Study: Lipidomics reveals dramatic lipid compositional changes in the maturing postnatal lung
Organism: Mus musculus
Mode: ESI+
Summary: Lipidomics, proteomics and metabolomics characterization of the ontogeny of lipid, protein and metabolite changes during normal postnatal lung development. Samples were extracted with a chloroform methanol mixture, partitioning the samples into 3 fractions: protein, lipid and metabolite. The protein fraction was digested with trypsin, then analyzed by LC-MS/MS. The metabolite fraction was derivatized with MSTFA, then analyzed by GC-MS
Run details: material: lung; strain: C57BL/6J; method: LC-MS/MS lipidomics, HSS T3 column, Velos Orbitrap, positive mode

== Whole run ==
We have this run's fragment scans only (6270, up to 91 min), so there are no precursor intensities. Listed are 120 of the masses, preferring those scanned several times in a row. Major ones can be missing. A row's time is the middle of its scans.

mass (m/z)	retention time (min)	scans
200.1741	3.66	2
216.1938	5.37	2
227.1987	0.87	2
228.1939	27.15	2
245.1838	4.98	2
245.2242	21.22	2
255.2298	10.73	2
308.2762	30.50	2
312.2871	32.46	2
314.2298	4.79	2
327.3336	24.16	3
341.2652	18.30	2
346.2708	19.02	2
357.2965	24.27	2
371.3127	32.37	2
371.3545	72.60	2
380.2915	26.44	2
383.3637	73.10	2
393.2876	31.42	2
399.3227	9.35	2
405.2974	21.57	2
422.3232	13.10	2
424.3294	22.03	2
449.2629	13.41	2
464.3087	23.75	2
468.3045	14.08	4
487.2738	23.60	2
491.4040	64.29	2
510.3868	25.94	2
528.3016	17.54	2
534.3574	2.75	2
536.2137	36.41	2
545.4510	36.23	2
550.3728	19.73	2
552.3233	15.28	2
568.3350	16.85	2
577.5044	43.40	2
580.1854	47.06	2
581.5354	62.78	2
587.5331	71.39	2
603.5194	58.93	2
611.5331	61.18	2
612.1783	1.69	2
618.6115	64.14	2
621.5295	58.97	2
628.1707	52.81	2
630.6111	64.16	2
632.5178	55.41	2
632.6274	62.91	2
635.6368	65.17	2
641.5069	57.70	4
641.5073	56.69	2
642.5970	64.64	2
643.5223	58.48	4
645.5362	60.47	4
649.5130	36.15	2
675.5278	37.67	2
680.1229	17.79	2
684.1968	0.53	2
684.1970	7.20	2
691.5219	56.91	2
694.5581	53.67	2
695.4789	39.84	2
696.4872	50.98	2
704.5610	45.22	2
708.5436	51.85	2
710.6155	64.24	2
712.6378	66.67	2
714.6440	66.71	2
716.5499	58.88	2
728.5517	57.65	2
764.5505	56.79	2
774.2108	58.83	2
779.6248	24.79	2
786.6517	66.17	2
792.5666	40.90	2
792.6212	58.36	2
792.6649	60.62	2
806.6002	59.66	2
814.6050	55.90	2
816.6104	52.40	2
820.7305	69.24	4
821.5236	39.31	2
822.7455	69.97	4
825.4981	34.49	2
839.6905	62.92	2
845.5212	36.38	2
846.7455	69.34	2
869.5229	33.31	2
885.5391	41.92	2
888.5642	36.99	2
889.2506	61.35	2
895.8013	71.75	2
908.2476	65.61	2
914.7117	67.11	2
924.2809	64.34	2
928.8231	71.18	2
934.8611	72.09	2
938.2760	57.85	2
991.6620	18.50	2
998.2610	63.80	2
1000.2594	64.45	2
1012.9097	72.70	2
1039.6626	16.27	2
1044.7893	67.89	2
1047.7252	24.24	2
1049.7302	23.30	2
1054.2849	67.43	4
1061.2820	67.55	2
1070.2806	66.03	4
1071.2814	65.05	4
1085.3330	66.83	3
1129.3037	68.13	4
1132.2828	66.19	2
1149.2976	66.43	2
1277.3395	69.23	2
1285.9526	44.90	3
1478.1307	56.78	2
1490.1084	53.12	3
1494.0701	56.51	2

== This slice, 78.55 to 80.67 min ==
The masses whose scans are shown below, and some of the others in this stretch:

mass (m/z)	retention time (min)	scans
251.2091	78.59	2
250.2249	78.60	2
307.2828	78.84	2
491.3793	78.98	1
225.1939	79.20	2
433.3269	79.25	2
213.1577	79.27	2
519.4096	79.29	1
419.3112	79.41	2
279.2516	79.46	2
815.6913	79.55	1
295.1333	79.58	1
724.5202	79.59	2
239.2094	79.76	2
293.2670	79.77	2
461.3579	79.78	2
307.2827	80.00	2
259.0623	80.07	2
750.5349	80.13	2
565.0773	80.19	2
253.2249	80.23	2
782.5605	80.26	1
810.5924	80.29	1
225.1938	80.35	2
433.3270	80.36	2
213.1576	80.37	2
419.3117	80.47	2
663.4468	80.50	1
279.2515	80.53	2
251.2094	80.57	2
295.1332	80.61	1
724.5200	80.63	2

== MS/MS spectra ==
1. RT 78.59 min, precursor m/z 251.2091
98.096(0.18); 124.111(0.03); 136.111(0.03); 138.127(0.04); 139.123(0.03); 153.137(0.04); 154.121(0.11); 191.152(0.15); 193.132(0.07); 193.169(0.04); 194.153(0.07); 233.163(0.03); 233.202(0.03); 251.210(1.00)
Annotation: Candidate ion formulas, none certain: C15H27N2O+, score 0.89. Top candidate: [M+H]+ of C15H26N2O. If C15H27N2O+: assigned product ions: 194.153 C12H20NO+, 193.169 C12H21N2+, 193.132 C11H17N2O+, 191.152 C12H19N2+, 154.121 C9H16NO+, 153.137 C9H17N2+, 138.127 C9H16N+, 136.111 C9H14N+, 124.111 C8H14N+, 98.096 C6H12N+.

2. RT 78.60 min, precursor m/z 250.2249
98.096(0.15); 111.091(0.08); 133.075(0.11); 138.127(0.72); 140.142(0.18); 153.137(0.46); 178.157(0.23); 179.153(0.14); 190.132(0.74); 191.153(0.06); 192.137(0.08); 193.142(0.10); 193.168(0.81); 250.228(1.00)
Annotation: Fragments with one fitting formula: 153.137 C9H17N2+, 140.142 C9H18N+, 138.127 C9H16N+, 98.096 C6H12N+.

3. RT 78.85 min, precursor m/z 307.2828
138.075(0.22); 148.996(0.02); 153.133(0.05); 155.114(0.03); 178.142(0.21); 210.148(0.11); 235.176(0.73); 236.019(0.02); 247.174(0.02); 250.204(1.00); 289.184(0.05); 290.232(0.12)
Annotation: The ion is C18H35N4+. This scan alone may not settle the call. Much of the strong signal is not assigned to this ion.

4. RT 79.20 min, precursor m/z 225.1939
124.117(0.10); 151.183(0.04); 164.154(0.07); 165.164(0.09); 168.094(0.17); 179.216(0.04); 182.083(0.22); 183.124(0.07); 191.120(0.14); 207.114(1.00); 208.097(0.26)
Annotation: The ion is C13H25N2O+. This scan alone may not settle the call. Much of the strong signal is not assigned to this ion.

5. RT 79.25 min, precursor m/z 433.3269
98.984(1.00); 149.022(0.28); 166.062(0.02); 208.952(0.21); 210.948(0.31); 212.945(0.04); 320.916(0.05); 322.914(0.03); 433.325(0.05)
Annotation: Ion formula probably C27H45O4+. This scan alone may not settle the call. Much of the strong signal is not assigned to this ion.

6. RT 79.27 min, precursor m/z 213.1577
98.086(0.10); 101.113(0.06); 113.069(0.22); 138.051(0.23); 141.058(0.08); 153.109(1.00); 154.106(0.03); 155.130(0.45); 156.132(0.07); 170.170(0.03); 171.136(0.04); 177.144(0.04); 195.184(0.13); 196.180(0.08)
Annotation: The ion is C11H21N2O2+. This scan alone may not settle the call. Much of the strong signal is not assigned to this ion.

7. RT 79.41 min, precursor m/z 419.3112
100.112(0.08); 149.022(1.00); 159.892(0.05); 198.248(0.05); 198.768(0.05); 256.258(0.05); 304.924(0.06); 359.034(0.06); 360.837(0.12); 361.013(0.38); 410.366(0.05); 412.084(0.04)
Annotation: C26H43O4+; most likely C26H42O4 as [M+H]+. No structure assigned. This scan alone may not settle the call.
Peak assignments:
  149.022: C8H5O3+

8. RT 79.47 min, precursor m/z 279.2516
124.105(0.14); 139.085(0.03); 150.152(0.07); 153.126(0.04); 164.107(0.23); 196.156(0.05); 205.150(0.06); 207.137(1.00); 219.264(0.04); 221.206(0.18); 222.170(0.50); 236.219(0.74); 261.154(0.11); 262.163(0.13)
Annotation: Ion formula probably C16H31N4+. This scan alone may not settle the call. Much of the strong signal is not assigned to this ion.

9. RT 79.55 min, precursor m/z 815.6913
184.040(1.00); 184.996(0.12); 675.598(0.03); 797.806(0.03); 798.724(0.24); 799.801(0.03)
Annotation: Ion formula probably C47H96N2O6P+.

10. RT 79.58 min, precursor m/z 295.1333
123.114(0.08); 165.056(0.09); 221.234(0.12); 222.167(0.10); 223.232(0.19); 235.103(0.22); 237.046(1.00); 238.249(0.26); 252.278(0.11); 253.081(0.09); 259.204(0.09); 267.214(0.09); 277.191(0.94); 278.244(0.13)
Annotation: Likely siloxane background ion. This scan alone may not settle the call.

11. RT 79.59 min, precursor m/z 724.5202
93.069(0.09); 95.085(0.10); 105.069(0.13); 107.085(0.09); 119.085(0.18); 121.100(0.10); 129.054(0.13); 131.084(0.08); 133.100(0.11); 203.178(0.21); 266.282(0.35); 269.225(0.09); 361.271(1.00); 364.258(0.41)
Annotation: The ion is C41H75NO7P+.
Peak assignments:
  364.258: C18H39NO4P+
  361.271: C23H37O3+
  269.225: C20H29+
  266.282: C18H36N+
  203.178: C15H23+
  133.100: C10H13+
  131.084: C10H11+
  129.054: C6H9O3+
  121.100: C9H13+
  119.085: C9H11+
  107.085: C8H11+
  105.069: C8H9+
  95.085: C7H11+
  93.069: C7H9+

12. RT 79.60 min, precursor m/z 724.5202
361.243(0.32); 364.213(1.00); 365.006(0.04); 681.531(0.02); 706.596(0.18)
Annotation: The ion is C41H75NO7P+. This scan alone may not settle the call.
Peak assignments:
  364.213: C21H33O3P+•

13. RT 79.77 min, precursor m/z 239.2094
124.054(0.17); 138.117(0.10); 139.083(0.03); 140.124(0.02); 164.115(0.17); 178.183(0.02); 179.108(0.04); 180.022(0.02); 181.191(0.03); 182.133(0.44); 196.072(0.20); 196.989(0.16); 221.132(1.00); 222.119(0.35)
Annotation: The ion is C14H27N2O+. This scan alone may not settle the call. Much of the strong signal is not assigned to this ion.

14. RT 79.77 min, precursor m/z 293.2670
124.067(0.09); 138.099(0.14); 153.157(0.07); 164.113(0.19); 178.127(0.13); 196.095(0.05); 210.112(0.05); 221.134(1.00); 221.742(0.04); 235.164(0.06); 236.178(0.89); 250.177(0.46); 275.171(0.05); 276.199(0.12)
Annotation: The ion is C17H33N4+. This scan alone may not settle the call. Much of the strong signal is not assigned to this ion.

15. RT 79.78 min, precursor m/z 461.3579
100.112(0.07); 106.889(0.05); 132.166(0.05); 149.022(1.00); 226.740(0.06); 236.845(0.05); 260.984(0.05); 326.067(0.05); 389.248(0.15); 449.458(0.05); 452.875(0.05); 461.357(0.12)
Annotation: C29H49O4+; most likely C29H48O4 as [M+H]+. No structure assigned. This scan alone may not settle the call.
Candidates for C29H48O4 [M+H]+, with the chance of each:
  1-O-decyl 2-O-undecyl benzene-1,2-dicarboxylate, CCCCCCCCCCCOC(=O)c1ccccc1C(=O)OCCCCCCCCCC, p=0.13
  2-henicosoxycarbonylbenzoic acid, CCCCCCCCCCCCCCCCCCCCCOC(=O)c1ccccc1C(=O)O, p=0.08
  none of these, p=0.79
Peak assignments:
  461.357: C29H49O4+ precursor
  149.022: C8H5O3+

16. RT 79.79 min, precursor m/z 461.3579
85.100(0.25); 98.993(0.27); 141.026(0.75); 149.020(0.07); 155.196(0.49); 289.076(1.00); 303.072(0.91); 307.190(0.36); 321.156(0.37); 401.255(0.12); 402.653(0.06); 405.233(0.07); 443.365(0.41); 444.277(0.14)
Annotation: The ion is C29H49O4+. This scan alone may not settle the call. Much of the strong signal is not assigned to this ion.

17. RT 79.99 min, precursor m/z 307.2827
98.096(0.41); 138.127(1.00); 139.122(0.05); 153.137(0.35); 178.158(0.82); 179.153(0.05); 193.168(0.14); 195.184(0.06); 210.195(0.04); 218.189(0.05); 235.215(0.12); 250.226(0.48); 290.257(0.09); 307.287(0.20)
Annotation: C18H35N4+; most likely C18H34N4 as [M+H]+. No structure assigned.
Candidates for C18H34N4 [M+H]+, with the chance of each:
  CC1(C)CC(=NN=C2CC(C)(C)NC(C)(C)C2)CC(C)(C)N1, p=0.22
  CCC1CC(=NN=C2CC(C)(C)NC(C)(C)C2)CC(C)(C)N1, p=0.09
  none of these, p=0.69
Peak assignments:
  290.257: C18H32N3+ (loss of NH3)
  250.226: C15H28N3+ (loss of C3H7N)
  235.215: C15H27N2+ (loss of C3H8N2)
  218.189: C15H24N+ (loss of C3H11N3)
  210.195: C12H24N3+ (loss of C6H11N)
  195.184: C12H23N2+ (loss of C6H12N2)
  193.168: C12H21N2+ (loss of C6H14N2)
  179.153: C11H19N2+ (loss of C7H16N2)
  178.158: C12H20N+ (loss of C6H15N3)
  153.137: C9H17N2+ (loss of C9H18N2)
  139.122: C8H15N2+ (loss of C10H20N2)
  138.127: C9H16N+ (loss of C9H19N3)
  98.096: C6H12N+

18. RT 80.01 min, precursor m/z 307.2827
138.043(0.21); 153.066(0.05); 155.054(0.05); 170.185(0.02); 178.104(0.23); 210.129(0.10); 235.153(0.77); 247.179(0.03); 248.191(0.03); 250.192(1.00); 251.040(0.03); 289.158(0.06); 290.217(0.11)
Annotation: The ion is C18H35N4+. This scan alone may not settle the call. Much of the strong signal is not assigned to this ion.

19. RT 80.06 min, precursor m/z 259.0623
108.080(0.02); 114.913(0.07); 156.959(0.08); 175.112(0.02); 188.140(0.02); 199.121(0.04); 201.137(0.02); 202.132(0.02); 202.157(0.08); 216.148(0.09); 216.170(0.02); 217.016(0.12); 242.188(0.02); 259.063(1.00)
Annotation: Mass differences fit C3H6 to 217.016.

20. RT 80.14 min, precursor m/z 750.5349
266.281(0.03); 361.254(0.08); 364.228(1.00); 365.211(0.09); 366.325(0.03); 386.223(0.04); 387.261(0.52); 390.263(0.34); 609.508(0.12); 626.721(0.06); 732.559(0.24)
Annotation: Probably PE O-38:6, C43H76NO7P, as [M+H]+. This scan alone may not settle the call.
Peak assignments:
  609.508: C40H67NO3+•

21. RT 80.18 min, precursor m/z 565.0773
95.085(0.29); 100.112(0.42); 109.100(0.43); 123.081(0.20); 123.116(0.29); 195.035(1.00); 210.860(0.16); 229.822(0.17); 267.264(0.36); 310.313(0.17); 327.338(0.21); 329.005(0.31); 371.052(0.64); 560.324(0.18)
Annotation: Fragments with one fitting formula: 123.116 C9H15+, 109.100 C8H13+, 100.112 C6H14N+, 95.085 C7H11+.

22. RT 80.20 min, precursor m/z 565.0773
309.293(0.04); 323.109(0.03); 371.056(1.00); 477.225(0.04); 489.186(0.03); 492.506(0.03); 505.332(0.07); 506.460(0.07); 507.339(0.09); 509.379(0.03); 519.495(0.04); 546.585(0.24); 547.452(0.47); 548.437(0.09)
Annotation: Ion formula probably C16H27N2O16P2+.

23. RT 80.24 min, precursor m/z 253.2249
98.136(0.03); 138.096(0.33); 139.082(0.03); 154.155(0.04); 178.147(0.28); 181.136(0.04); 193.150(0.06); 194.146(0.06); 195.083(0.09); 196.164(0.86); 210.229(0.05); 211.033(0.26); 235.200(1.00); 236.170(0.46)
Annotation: The ion is C15H29N2O+. This scan alone may not settle the call. Much of the strong signal is not assigned to this ion.

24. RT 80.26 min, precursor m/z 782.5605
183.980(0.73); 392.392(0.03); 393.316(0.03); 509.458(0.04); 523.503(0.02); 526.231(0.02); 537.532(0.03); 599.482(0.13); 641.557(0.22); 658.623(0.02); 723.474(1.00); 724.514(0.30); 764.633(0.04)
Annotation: Ion formula probably C44H81NO8P+. This scan alone may not settle the call. Much of the strong signal is not assigned to this ion.

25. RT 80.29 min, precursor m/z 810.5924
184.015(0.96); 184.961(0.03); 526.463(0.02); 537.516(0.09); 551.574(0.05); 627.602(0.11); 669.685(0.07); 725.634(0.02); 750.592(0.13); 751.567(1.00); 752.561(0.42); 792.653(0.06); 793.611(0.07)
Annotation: Ion formula probably C46H85NO8P+.

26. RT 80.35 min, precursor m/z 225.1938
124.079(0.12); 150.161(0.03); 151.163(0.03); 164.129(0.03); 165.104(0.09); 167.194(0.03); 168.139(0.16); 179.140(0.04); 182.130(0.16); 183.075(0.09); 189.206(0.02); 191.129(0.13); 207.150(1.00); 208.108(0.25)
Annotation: The ion is C13H25N2O+. This scan alone may not settle the call. Much of the strong signal is not assigned to this ion.

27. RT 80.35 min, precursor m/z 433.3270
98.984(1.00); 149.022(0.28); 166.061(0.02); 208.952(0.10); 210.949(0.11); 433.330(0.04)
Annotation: Ion formula probably C27H45O4+. Much of the strong signal is not assigned to this ion.

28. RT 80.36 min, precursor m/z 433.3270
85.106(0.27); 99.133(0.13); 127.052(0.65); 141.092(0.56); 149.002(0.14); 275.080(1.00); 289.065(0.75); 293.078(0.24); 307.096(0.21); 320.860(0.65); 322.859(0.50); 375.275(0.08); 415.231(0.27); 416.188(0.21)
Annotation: Ion formula probably C27H45O4+. Much of the strong signal is not assigned to this ion.

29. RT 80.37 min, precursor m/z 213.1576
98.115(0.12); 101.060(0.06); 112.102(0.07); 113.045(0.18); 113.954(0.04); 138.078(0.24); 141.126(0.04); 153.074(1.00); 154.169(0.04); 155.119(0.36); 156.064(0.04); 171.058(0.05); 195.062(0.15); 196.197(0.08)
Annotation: The ion is C11H21N2O2+. This scan alone may not settle the call. Much of the strong signal is not assigned to this ion.

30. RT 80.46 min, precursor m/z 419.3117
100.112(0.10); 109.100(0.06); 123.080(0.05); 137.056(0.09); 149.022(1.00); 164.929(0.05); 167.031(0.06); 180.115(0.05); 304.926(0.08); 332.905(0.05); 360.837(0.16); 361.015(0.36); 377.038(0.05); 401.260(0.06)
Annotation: Tentatively Diisononyl phthalate, CC(C)CCCCCCOC(=O)c1ccccc1C(=O)OCCCCCCC(C)C or a related isomer (C26H42O4, [M+H]+).
Candidates for C26H42O4 [M+H]+, with the chance of each:
  Diisononyl phthalate, CC(C)CCCCCCOC(=O)c1ccccc1C(=O)OCCCCCCC(C)C, p=0.24
  none of these, p=0.76
Peak assignments:
  149.022: C8H5O3+
  123.080: C8H11O+
  109.100: C8H13+

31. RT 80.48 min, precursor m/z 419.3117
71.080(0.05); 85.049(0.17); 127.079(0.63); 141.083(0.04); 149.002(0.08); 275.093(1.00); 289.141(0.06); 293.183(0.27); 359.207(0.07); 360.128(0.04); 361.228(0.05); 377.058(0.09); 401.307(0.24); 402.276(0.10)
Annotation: Ion formula probably C26H43O4+. Much of the strong signal is not assigned to this ion.

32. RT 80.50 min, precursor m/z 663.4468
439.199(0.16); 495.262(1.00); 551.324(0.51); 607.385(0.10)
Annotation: Likely Tris(2,4-di-tert-butylphenyl)phosphate, CC(C)(C)c1ccc(OP(=O)(Oc2ccc(C(C)(C)C)cc2C(C)(C)C)Oc2ccc(C(C)(C)C)cc2C(C)(C)C)c(C(C)(C)C)c1 or a close isomer (C42H63O4P, [M+H]+).
Candidates for C42H63O4P [M+H]+, with the chance of each:
  Tris(2,4-di-tert-butylphenyl)phosphate, CC(C)(C)c1ccc(OP(=O)(Oc2ccc(C(C)(C)C)cc2C(C)(C)C)Oc2ccc(C(C)(C)C)cc2C(C)(C)C)c(C(C)(C)C)c1, p=0.40
  tris(3,5-ditert-butylphenyl) phosphate, CC(C)(C)c1cc(OP(=O)(Oc2cc(C(C)(C)C)cc(C(C)(C)C)c2)Oc2cc(C(C)(C)C)cc(C(C)(C)C)c2)cc(C(C)(C)C)c1, p=0.04
  none of these, p=0.56
Peak assignments:
  607.385: C38H56O4P+ (loss of C4H8)
  551.324: C34H48O4P+ (loss of C8H16)
  495.262: C30H40O4P+ (loss of C12H24)
  439.199: C26H32O4P+

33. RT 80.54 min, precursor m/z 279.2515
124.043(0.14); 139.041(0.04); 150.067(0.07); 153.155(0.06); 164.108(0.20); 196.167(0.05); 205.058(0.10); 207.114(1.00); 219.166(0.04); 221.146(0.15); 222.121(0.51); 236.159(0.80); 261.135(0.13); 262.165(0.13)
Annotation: Ion formula probably C16H31N4+. This scan alone may not settle the call. Much of the strong signal is not assigned to this ion.

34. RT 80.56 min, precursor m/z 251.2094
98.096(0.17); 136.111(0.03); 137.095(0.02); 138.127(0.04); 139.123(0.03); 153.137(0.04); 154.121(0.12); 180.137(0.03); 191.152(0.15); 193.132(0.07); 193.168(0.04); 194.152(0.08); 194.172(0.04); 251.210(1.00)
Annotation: Formula only (level 4): C15H26N2O, [M+H]+.
Peak assignments:
  251.210: C15H27N2O+ precursor
  194.152: C12H20NO+ (loss of C3H7N)
  193.168: C12H21N2+ (loss of C3H6O)
  193.132: C11H17N2O+ (loss of C4H10)
  191.152: C12H19N2+ (loss of C3H8O)
  180.137: C11H18NO+ (loss of C4H9N)
  154.121: C9H16NO+ (loss of C6H11N)
  153.137: C9H17N2+ (loss of C6H10O)
  138.127: C9H16N+ (loss of C6H11NO)
  137.095: C9H13O+ (loss of C6H14N2)
  136.111: C9H14N+ (loss of C6H13NO)
  98.096: C6H12N+ (loss of C9H15NO)

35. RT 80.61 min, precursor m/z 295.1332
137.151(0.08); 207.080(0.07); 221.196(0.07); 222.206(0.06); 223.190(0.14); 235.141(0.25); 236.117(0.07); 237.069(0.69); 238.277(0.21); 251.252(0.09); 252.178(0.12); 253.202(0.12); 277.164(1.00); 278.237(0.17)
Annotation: Likely siloxane background ion. This scan alone may not settle the call.

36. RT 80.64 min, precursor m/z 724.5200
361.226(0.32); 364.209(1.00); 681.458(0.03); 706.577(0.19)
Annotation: The ion is C41H75NO7P+. This scan alone may not settle the call.

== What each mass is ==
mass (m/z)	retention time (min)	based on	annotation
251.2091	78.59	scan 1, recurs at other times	no label (perhaps background, or a peak's tail)
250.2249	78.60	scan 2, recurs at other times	no label (perhaps background, or a peak's tail)
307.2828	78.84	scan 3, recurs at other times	probably C18H35N4+ (the spectrum may be mixed) (perhaps background, or a peak's tail)
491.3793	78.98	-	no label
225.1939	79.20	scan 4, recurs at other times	probably C13H25N2O+ (the spectrum may be mixed) (perhaps background, or a peak's tail)
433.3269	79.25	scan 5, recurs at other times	tentatively C27H45O4+ (the spectrum may be mixed) (perhaps background, or a peak's tail)
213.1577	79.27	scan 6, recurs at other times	probably C11H21N2O2+ (the spectrum may be mixed) (perhaps background, or a peak's tail)
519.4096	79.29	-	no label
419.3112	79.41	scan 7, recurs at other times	probably C26H42O4 [M+H]+ (perhaps background, or a peak's tail)
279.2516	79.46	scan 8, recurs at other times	tentatively C16H31N4+ (the spectrum may be mixed) (perhaps background, or a peak's tail)
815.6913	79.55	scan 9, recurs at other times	tentatively C47H96N2O6P+ (perhaps background, or a peak's tail)
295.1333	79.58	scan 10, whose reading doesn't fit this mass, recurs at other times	no label (perhaps background, or a peak's tail)
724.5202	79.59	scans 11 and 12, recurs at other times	C41H75NO7P+ (perhaps background, or a peak's tail)
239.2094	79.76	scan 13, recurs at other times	probably C14H27N2O+ (the spectrum may be mixed) (perhaps background, or a peak's tail)
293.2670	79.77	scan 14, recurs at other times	probably C17H33N4+ (the spectrum may be mixed) (perhaps background, or a peak's tail)
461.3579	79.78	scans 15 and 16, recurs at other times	probably C29H48O4 [M+H]+ (perhaps background, or a peak's tail)
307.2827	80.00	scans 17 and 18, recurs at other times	probably C18H34N4 [M+H]+ (perhaps background, or a peak's tail)
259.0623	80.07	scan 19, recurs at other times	no label (perhaps background, or a peak's tail)
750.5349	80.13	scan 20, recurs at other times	likely PE O-38:6, C43H76NO7P [M+H]+ (perhaps background, or a peak's tail)
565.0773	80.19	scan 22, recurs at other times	tentatively C16H27N2O16P2+ (perhaps background, or a peak's tail)
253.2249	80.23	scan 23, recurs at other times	probably C15H29N2O+ (the spectrum may be mixed) (perhaps background, or a peak's tail)
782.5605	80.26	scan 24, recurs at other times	tentatively C44H81NO8P+ (the spectrum may be mixed) (perhaps background, or a peak's tail)
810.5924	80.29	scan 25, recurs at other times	tentatively C46H85NO8P+ (perhaps background, or a peak's tail)
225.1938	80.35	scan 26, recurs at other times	probably C13H25N2O+ (the spectrum may be mixed) (perhaps background, or a peak's tail)
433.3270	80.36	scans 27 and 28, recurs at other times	tentatively C27H45O4+ (the spectrum may be mixed) (perhaps background, or a peak's tail)
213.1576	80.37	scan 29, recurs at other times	probably C11H21N2O2+ (the spectrum may be mixed) (perhaps background, or a peak's tail)
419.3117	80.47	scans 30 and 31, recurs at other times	tentatively Diisononyl phthalate or an isomer, C26H42O4 [M+H]+, usually a lab contaminant (perhaps background, or a peak's tail)
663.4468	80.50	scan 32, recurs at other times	likely Tris(2,4-di-tert-butylphenyl)phosphate or an isomer, C42H63O4P [M+H]+, usually a lab contaminant (perhaps background, or a peak's tail)
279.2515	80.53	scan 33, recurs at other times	tentatively C16H31N4+ (the spectrum may be mixed) (perhaps background, or a peak's tail)
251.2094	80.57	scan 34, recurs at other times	probably C15H26N2O [M+H]+ (perhaps background, or a peak's tail)
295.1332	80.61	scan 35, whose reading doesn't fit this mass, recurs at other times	no label (perhaps background, or a peak's tail)
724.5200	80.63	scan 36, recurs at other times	probably C41H75NO7P+ (perhaps background, or a peak's tail)